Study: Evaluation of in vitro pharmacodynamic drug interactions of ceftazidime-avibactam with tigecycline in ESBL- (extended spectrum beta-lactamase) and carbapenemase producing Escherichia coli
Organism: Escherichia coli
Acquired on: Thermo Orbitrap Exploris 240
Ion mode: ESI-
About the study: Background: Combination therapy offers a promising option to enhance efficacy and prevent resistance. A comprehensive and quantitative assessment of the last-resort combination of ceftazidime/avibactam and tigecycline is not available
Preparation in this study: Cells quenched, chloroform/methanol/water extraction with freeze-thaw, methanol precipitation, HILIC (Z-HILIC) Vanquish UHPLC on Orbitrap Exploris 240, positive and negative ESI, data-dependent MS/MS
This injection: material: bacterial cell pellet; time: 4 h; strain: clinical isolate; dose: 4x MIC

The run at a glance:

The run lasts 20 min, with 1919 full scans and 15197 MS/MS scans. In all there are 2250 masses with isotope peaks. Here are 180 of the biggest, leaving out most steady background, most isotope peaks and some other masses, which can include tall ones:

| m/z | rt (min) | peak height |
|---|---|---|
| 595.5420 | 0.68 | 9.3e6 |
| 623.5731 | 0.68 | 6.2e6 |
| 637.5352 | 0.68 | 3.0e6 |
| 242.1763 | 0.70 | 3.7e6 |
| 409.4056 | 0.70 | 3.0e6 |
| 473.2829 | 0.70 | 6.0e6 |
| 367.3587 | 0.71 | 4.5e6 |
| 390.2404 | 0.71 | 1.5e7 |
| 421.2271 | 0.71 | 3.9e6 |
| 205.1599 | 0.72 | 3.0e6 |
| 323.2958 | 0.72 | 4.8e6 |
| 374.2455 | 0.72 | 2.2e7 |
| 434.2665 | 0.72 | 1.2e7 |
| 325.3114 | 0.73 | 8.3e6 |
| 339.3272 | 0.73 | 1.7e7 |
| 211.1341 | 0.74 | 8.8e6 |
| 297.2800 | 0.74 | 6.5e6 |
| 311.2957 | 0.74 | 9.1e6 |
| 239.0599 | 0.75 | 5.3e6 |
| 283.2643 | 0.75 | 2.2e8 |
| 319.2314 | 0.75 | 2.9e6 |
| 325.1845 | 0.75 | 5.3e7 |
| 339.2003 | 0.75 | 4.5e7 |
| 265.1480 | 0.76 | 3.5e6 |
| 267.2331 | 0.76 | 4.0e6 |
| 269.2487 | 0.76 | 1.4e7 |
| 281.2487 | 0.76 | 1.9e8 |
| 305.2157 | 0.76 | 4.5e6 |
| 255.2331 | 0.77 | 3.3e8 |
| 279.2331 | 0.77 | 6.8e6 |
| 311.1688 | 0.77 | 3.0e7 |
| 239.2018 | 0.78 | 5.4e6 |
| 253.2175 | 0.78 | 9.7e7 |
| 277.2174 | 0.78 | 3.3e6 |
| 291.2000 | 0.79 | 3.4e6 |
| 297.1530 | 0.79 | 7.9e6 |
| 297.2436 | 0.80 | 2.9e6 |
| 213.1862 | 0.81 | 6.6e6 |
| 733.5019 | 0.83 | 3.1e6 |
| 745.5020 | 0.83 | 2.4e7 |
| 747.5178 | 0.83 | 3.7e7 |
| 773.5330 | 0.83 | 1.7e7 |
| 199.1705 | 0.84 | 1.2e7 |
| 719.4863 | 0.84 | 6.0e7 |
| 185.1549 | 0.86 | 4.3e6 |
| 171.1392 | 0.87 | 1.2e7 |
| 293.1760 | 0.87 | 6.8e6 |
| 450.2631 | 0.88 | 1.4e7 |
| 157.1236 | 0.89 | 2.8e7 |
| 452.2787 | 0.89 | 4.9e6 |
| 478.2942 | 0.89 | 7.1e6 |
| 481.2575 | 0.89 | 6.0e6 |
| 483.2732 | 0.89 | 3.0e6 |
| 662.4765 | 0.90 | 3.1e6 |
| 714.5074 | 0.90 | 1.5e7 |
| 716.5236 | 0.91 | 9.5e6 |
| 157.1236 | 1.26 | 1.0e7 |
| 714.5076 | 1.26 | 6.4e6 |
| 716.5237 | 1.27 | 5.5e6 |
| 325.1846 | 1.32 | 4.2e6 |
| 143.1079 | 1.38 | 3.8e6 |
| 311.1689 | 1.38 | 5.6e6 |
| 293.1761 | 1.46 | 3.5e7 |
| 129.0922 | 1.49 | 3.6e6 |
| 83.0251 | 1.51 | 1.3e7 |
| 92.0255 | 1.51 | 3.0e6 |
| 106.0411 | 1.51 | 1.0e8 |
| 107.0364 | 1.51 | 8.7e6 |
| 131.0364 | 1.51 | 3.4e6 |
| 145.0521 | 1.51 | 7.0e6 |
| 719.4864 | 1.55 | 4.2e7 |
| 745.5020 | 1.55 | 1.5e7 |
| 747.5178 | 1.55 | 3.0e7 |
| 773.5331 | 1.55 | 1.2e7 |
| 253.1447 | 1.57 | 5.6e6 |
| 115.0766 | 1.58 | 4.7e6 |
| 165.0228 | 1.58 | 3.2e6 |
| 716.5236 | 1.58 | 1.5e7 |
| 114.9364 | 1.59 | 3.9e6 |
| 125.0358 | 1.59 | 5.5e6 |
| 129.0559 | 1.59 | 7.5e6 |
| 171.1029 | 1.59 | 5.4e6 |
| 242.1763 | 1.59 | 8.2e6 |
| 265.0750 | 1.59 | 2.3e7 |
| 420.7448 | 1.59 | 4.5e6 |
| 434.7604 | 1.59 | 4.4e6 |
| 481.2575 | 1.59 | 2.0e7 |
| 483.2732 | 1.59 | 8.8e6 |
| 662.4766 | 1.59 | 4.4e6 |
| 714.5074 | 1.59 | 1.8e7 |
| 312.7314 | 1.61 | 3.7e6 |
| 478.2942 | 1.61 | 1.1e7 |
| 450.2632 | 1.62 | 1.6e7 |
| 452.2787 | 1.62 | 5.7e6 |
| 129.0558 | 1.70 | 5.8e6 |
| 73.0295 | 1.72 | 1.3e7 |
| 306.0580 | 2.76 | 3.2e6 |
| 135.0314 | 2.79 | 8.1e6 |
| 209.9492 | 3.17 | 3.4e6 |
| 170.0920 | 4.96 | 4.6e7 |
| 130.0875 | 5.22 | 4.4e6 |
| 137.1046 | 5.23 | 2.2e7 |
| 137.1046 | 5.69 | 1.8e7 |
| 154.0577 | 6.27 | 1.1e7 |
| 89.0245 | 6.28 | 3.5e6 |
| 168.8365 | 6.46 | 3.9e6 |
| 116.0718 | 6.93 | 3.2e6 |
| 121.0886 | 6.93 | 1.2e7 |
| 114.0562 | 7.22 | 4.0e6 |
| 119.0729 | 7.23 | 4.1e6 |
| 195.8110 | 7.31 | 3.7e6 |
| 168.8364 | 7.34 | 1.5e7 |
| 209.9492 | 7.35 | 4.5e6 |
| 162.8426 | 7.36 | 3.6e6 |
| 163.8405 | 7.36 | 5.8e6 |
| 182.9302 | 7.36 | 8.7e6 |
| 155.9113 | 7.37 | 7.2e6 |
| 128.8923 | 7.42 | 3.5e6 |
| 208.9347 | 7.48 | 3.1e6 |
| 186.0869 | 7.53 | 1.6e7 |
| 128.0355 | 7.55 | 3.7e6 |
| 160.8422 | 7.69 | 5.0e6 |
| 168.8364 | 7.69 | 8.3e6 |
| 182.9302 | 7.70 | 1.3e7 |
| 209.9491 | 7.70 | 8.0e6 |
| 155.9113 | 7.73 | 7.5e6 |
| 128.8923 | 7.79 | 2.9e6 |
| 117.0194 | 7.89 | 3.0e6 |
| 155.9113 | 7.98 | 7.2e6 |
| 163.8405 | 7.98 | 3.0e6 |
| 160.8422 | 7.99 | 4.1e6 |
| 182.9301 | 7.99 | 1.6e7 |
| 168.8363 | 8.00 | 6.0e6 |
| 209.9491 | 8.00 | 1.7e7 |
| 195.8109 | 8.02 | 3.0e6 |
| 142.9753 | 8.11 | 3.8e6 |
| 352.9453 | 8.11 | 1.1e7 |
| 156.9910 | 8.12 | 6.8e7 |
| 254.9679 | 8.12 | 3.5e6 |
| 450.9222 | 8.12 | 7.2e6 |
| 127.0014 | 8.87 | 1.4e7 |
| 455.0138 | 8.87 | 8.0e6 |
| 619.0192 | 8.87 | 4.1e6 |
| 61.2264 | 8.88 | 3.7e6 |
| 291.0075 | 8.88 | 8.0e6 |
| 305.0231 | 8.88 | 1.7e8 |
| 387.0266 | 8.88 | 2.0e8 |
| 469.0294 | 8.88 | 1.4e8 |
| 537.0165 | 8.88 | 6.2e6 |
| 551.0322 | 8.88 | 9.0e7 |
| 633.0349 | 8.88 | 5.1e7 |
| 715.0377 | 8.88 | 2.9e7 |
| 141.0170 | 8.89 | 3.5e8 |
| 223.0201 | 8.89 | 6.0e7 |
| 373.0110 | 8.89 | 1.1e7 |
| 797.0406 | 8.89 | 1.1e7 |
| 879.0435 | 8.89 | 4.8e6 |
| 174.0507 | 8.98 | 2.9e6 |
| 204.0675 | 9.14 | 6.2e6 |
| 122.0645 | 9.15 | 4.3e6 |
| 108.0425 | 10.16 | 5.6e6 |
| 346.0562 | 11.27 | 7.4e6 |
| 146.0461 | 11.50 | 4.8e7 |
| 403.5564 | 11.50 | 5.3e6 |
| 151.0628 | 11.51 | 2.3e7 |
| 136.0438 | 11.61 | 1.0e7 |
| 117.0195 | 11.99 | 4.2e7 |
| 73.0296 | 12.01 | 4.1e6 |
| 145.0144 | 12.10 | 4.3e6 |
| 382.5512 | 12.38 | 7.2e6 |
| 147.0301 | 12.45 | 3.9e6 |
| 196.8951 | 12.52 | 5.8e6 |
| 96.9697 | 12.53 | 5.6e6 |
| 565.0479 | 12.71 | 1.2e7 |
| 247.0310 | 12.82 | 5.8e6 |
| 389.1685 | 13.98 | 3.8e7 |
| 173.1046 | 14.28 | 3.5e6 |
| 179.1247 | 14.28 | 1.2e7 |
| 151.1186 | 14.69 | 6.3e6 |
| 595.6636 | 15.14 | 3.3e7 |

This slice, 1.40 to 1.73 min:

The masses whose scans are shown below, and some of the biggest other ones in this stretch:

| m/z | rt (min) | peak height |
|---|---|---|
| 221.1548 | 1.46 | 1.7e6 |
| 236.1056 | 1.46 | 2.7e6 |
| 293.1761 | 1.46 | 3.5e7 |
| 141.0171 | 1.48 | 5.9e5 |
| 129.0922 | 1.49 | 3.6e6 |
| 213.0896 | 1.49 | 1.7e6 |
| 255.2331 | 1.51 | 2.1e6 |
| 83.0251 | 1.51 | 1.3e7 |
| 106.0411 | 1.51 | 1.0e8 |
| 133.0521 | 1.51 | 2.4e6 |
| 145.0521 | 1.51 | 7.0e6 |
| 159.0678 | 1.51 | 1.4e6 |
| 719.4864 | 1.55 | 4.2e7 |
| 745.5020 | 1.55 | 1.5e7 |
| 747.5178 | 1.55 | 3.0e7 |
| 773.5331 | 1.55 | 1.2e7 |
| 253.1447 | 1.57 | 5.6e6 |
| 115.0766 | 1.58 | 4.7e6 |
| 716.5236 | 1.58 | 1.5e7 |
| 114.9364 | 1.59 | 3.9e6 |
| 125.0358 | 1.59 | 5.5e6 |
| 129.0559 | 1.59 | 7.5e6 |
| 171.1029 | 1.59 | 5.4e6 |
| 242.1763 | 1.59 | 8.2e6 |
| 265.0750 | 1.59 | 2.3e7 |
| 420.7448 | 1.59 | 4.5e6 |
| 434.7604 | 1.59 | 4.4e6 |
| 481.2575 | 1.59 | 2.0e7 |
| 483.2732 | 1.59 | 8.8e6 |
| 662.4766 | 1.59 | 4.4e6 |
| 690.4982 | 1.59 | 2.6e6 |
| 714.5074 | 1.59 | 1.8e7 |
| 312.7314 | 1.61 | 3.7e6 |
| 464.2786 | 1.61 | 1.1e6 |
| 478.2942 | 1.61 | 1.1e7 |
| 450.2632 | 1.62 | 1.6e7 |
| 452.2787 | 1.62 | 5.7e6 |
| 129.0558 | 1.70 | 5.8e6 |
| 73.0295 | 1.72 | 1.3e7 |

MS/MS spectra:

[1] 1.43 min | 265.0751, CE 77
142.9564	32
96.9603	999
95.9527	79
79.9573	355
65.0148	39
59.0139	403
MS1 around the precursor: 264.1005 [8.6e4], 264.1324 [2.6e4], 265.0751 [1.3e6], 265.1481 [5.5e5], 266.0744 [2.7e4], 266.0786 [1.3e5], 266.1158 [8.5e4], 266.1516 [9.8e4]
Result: Ion formula probably C10H17O6S-. Estimated probability 0.72.
Peaks: 59.0139 = C2H3O2-; 96.9603 = HO4S-

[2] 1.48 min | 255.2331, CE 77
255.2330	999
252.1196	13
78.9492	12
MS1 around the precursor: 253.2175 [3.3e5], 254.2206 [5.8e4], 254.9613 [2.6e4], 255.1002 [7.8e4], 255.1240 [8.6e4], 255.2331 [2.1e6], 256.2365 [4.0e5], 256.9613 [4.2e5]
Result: Composition C16H31O2-; not identified further. A better scan would help confirm this.

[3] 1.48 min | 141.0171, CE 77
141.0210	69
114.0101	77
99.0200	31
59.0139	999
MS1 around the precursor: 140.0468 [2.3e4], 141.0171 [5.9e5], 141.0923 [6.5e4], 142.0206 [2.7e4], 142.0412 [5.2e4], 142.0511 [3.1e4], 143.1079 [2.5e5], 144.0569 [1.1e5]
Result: Ion formula probably C4H6NaO4-. This ion alone may not settle the call. Estimated probability 0.80.
Peaks: 59.0139 = C2H3O2-

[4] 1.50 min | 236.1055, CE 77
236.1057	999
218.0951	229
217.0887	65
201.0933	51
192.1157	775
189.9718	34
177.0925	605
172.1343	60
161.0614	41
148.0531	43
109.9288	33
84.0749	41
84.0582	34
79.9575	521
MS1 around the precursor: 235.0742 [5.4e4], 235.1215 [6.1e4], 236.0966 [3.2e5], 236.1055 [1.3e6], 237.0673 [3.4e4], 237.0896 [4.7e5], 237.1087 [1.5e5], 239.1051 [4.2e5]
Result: Mass differences fit H2O to 218.0951, CO2 to 192.1157.

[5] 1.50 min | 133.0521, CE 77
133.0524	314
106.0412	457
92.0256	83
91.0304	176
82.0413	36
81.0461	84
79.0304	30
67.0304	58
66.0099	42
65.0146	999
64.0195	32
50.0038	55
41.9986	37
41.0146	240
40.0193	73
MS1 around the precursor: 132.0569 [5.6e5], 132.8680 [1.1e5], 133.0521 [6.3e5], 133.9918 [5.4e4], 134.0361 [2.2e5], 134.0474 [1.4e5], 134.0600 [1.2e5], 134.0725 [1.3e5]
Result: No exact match. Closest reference: Purine, c1ncc2[nH]cnc2n1 ([M-H]- 119.0363), shifted by +14.0157 (+CH2). (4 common, 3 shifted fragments) That gives C6H6N4 ([M-H]-). Likely change: one more CH2 (methylated form or homolog). The link is tentative.
Peaks: 50.0038 = C3N-; 64.0195 = C4H2N-; 65.0146 = C3HN2-; 67.0304 = C3H3N2-; 79.0304 = C4H3N2-; 92.0256 = C4H2N3-; 106.0412 = C5H4N3-; 133.0524 = C6H5N4- (precursor)

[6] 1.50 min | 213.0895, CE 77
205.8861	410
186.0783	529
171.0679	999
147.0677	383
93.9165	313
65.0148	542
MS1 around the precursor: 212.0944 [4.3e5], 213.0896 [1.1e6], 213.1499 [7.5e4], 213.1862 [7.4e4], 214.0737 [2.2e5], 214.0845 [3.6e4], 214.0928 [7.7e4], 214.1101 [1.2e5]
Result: Ion C10H9N6-, likely [M-H]- of C10H10N6; structure open. Estimated probability 0.85.
Peaks: 65.0148 = C3HN2-; 147.0677 = C7H7N4-; 171.0679 = C9H7N4-; 186.0783 = C9H8N5-
Ranked candidates for C10H10N6 [M-H]-: Cc1ccc2nc(N)nc-2c2[nH]c(N)nc12 (8%); parazoanthoxanthin A, Cc1c2nc(N)nc-2ccc2[nH]c(N)nc12 (7%); not listed (85%)

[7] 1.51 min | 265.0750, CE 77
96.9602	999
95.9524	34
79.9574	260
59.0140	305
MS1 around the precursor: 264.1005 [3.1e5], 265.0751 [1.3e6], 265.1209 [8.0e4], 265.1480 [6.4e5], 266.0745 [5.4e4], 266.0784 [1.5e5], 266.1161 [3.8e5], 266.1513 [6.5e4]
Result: Ion formula probably C10H17O6S-. Estimated probability 0.72.
Peaks: 59.0140 = C2H3O2-; 96.9602 = HO4S-

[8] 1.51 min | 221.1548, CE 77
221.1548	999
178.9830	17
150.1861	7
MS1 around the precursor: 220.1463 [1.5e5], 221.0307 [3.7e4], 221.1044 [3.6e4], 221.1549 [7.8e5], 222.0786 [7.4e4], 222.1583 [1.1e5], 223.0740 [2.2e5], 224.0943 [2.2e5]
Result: Composition C14H21O2-; not identified further. A better scan would help confirm this.

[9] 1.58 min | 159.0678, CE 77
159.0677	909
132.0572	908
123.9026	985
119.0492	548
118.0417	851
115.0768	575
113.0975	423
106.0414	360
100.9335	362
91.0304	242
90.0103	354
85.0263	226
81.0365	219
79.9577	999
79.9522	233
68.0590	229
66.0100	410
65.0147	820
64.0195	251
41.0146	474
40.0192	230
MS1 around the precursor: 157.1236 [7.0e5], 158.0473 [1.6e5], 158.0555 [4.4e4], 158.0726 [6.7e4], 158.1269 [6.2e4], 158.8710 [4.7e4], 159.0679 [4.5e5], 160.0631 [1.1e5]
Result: Ion C8H7N4-, likely [M-H]- of C8H8N4; structure open. Estimated probability 0.92.
Peaks: 40.0192 = C2H2N-; 64.0195 = C4H2N-; 65.0147 = C3HN2-; 90.0103 = C4N3-; 91.0304 = C5H3N2-; 106.0414 = C5H4N3-; 118.0417 = C6H4N3-; 119.0492 = C6H5N3-•; 132.0572 = C7H6N3-; 159.0677 = C8H7N4- (precursor)

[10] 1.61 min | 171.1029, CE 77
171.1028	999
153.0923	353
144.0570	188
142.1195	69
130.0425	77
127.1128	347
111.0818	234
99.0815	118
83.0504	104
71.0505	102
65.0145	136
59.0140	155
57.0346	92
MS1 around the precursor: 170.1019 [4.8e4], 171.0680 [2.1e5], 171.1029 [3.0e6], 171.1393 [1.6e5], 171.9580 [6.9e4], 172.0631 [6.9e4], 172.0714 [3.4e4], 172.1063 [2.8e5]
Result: Composition C9H15O3-; not identified further. Estimated probability 1.00.
Peaks: 57.0346 = C3H5O-; 59.0140 = C2H3O2-; 71.0505 = C4H7O-; 83.0504 = C5H7O-; 99.0815 = C6H11O-; 111.0818 = C7H11O-; 127.1128 = C8H15O-; 153.0923 = C9H13O2-; 171.1028 = C9H15O3- (precursor)

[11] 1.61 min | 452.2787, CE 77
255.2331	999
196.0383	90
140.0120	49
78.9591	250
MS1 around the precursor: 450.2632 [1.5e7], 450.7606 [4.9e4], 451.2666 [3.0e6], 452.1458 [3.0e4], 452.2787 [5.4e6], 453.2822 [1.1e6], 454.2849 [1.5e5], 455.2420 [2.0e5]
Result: [M-H]- of LPE 16:0, C21H44NO7P (rule-based lipid annotation).
Peaks: 78.9591 = O3P-; 140.0120 = C2H7NO4P-; 196.0383 = C5H11NO5P-; 255.2331 = C16H31O2-

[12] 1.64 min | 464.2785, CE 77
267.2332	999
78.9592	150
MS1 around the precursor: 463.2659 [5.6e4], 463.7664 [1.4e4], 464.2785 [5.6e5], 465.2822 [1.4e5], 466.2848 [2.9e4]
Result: Lipid: LPE 17:1 (C22H44NO7P, [M-H]-). The chain is known only by its carbons and double bonds.
Peaks: 78.9592 = O3P-; 267.2332 = C17H31O2-

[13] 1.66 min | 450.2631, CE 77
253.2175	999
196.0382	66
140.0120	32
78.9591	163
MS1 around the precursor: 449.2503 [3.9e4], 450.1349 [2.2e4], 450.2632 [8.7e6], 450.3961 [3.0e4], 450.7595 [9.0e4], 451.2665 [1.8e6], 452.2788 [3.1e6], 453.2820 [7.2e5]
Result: [M-H]- of LPE 16:1, C21H42NO7P (rule-based lipid annotation).
Peaks: 78.9591 = O3P-; 196.0382 = C5H11NO5P-; 253.2175 = C16H29O2-

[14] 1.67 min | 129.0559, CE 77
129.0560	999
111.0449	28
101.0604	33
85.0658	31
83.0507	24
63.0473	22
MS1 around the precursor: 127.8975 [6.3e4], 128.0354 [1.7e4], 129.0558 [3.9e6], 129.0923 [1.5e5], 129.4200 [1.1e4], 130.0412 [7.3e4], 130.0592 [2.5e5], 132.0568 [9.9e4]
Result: Composition C6H9O3-; not identified further. Estimated probability 1.00.
Peaks: 83.0507 = C5H7O-; 85.0658 = C5H9O-; 101.0604 = C5H9O2-; 111.0449 = C6H7O2-; 129.0560 = C6H9O3- (precursor)

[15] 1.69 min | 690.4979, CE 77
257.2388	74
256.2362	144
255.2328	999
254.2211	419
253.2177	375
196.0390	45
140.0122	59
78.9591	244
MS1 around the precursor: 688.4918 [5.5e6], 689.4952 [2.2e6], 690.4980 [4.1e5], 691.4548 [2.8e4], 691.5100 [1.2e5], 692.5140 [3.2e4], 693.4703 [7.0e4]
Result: A weak lead: PE 32:1, C37H72NO8P, [M-H]-. What was isolated is the M+2 isotope of that ion. Estimated probability 0.54.

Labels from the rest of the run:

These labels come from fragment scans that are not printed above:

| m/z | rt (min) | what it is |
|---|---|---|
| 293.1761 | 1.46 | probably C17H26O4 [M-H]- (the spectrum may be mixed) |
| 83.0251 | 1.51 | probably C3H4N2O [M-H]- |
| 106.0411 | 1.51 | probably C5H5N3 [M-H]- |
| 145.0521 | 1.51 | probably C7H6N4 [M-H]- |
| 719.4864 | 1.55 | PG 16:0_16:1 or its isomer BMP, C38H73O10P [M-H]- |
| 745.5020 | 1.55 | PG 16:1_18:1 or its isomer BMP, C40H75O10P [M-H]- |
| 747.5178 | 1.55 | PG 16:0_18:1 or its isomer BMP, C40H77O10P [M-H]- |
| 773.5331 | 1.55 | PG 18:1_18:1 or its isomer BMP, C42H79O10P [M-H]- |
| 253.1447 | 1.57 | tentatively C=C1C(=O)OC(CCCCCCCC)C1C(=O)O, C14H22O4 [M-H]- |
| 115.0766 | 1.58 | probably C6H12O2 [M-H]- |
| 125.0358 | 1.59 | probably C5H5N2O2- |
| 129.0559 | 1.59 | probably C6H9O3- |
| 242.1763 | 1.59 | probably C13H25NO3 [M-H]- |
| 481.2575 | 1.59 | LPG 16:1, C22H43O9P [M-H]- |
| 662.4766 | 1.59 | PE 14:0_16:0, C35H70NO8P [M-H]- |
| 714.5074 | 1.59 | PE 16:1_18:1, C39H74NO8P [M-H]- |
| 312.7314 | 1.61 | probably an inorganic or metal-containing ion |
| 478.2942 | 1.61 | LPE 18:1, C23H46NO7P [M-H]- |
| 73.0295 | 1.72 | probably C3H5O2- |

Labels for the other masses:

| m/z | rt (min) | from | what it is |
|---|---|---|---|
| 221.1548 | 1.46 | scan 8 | probably C14H21O2- |
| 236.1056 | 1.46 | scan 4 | unknown |
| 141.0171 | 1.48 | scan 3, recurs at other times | tentatively C4H6NaO4- (perhaps background, or a peak's tail) |
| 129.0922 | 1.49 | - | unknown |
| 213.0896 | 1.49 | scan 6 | probably C10H10N6 [M-H]- |
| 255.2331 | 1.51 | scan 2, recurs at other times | probably C16H31O2- (perhaps background, or a peak's tail) |
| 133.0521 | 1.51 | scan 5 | probably C6H6N4 [M-H]- |
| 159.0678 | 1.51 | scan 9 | probably C8H8N4 [M-H]- |
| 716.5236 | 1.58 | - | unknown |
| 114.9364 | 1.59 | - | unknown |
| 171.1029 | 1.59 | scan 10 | C9H15O3- |
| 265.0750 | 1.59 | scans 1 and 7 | tentatively C10H17O6S- |
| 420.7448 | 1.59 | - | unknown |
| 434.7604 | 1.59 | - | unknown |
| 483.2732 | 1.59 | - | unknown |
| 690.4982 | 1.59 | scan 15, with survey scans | probably an isotope peak of 688.4918 |
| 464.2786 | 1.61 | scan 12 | LPE 17:1, C22H44NO7P [M-H]- |
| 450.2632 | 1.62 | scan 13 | LPE 16:1, C21H42NO7P [M-H]- |
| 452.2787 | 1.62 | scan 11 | LPE 16:0, C21H44NO7P [M-H]- |
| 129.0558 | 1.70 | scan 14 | C6H9O3- |